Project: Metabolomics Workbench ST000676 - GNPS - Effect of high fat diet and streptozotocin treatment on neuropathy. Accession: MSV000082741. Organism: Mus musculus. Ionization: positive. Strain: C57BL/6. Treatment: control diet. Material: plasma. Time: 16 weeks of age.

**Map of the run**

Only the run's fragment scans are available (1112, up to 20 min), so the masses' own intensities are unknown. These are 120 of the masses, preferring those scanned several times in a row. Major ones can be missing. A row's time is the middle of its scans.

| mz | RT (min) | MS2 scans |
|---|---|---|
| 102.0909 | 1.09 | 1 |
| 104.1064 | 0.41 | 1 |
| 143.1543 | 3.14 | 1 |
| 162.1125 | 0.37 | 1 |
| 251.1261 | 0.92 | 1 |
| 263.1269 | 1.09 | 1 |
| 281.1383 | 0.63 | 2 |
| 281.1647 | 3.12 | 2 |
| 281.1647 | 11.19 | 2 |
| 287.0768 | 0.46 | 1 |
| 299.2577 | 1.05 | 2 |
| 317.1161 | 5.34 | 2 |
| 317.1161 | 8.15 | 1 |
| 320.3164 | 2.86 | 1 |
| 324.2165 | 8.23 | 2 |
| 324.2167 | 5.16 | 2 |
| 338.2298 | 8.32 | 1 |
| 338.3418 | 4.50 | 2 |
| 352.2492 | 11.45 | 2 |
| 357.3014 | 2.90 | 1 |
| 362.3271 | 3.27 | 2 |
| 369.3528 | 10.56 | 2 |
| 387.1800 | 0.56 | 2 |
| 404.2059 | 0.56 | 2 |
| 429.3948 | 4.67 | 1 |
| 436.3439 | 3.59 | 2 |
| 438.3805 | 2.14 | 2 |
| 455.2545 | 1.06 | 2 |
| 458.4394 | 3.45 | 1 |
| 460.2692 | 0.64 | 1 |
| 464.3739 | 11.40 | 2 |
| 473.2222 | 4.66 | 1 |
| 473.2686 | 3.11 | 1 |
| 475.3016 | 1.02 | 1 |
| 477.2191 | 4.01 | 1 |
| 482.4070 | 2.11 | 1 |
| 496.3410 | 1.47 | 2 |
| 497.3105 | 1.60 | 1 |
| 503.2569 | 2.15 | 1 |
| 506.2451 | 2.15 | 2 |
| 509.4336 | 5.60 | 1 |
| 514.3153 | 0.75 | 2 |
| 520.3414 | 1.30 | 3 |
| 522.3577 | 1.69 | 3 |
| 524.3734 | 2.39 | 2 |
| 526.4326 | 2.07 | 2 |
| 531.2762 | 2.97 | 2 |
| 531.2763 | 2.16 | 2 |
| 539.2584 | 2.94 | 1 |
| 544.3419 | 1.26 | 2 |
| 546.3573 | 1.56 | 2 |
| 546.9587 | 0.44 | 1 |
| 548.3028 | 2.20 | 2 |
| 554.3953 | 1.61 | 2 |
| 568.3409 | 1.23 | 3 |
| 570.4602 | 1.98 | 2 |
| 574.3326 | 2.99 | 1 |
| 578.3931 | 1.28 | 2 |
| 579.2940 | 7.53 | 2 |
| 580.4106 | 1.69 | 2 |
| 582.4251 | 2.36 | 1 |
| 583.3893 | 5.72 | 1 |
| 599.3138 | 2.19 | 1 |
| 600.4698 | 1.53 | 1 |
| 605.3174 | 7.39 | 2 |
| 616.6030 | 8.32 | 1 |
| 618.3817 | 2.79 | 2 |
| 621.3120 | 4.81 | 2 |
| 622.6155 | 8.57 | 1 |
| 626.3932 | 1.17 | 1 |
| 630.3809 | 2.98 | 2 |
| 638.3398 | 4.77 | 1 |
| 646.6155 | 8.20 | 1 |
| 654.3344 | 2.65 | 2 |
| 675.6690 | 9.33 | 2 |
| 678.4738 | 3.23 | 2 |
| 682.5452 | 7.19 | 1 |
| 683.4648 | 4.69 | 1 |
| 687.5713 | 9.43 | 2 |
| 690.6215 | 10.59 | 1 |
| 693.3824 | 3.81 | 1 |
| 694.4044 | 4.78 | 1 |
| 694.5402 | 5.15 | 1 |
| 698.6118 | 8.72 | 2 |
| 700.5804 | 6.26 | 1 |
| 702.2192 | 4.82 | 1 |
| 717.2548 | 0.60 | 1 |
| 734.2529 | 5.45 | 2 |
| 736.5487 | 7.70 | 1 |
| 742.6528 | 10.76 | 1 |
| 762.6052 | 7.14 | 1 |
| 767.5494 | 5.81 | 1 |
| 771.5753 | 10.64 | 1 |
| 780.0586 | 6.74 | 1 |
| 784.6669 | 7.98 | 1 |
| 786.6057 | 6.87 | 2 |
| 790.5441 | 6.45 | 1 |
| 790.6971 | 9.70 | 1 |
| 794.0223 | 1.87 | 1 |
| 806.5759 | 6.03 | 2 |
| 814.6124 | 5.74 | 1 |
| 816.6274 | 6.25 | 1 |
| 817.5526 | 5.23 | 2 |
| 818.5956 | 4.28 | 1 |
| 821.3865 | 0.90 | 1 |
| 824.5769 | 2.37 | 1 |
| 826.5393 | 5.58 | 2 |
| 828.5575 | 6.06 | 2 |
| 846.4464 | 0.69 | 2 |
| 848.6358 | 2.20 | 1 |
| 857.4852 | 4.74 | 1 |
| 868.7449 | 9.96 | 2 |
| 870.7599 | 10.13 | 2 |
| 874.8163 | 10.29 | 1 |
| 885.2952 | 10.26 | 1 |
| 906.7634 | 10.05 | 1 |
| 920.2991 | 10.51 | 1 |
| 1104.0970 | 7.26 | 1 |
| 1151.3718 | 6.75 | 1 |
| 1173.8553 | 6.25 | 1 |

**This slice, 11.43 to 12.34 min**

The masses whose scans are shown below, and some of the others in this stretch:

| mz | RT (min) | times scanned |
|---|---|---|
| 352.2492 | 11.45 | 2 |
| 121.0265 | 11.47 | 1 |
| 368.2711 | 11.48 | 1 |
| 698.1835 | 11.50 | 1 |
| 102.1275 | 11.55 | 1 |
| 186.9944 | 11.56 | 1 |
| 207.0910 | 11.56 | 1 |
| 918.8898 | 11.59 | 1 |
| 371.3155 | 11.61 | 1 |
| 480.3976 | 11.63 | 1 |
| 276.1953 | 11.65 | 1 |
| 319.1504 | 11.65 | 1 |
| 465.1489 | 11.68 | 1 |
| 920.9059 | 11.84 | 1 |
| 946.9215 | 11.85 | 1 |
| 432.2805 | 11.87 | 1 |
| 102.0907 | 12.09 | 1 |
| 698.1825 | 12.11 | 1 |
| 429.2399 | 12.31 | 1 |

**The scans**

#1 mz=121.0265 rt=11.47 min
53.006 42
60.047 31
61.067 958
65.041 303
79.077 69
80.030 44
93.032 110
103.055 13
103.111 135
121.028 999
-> C7H5O2+; most likely C7H4O2 as [M+H]+. No structure assigned.

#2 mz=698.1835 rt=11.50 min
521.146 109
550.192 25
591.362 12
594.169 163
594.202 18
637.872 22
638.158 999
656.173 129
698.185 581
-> Neutral losses: C2H2O to 656.173, C2H4O2 to 638.158. No formula scored well. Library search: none.

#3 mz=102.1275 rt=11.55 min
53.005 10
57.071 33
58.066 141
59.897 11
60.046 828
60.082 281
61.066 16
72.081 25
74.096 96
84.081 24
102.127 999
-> C6H16N+; most likely C6H15N as [M+H]+. No structure assigned.

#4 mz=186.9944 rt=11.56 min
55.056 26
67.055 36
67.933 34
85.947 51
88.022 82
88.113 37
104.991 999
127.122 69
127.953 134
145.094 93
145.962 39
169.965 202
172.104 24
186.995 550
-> Neutral losses: NH3 to 169.965. No formula scored well. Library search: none.

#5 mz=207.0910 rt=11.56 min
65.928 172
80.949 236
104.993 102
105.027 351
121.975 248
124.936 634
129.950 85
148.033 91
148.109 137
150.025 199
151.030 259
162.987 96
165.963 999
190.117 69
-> Probably not a sample metabolite as such: calcium adduct ion, CaC8H18NONa+.

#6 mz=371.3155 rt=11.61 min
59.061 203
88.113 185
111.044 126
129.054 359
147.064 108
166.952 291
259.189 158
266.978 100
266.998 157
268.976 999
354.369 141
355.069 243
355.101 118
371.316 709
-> Fragments with one fitting formula: 88.113 C5H14N+, 59.061 C2H7N2+. No formula scored well. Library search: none.

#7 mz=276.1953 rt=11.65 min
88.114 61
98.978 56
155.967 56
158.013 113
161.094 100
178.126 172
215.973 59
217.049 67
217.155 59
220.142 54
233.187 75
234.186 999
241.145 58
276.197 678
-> Formula candidates: C17H26NO2+ 0.29. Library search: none.

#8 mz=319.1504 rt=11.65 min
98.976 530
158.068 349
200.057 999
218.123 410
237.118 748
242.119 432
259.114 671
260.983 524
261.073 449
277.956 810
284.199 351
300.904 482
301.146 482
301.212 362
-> No formula scored well. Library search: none.

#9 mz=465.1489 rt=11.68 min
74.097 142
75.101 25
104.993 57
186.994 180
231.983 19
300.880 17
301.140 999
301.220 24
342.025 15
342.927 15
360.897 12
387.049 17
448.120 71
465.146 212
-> Fragments with one fitting formula: 74.097 C4H12N+. Formula candidates: C25H25N2O5S+ 0.39; C17H29N4O7S2+ 0.15. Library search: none.

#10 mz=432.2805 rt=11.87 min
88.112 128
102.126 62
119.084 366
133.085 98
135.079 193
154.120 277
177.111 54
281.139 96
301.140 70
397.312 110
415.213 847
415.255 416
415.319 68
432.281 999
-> Ion formula probably C18H42NO10+. This spectrum alone may not be enough to confirm it.

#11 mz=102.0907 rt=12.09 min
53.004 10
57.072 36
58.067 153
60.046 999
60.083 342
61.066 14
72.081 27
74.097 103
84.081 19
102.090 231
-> Ion formula probably C5H12NO+. Some main peaks are unassigned, so the spectrum may be mixed.

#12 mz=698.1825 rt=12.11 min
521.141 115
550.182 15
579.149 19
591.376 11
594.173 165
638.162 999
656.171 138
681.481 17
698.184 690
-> Neutral losses: C2H2O to 656.171, C2H4O2 to 638.162. No formula scored well. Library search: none.

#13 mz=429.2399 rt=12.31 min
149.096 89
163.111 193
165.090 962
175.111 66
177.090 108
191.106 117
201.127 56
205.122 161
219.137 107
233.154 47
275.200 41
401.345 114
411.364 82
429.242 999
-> Formula candidates: C22H38O6P+ 0.21; C24H33N2O5+ 0.13. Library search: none.

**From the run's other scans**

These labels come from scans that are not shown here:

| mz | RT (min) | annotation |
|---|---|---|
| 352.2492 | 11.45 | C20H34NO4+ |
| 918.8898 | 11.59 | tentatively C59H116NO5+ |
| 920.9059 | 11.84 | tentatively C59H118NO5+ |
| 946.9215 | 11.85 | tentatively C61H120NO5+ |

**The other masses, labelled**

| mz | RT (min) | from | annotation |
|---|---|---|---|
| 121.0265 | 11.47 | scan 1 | probably C7H4O2 [M+H]+ |
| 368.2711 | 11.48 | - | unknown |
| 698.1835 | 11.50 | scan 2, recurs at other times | unknown (perhaps background, or a peak's tail) |
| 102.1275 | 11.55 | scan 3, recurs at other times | probably C6H15N [M+H]+ (perhaps background, or a peak's tail) |
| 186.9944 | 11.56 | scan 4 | unknown |
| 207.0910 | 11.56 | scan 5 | probably a calcium adduct ion |
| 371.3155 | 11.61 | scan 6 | unknown |
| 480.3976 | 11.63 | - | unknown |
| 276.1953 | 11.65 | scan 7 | unknown |
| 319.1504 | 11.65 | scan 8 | unknown |
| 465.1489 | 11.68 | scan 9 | unknown |
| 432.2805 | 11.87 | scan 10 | tentatively C18H42NO10+ |
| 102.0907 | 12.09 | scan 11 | tentatively C5H12NO+ (the spectrum may be mixed) |
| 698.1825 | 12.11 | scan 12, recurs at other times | unknown (perhaps background, or a peak's tail) |
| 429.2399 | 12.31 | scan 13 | unknown |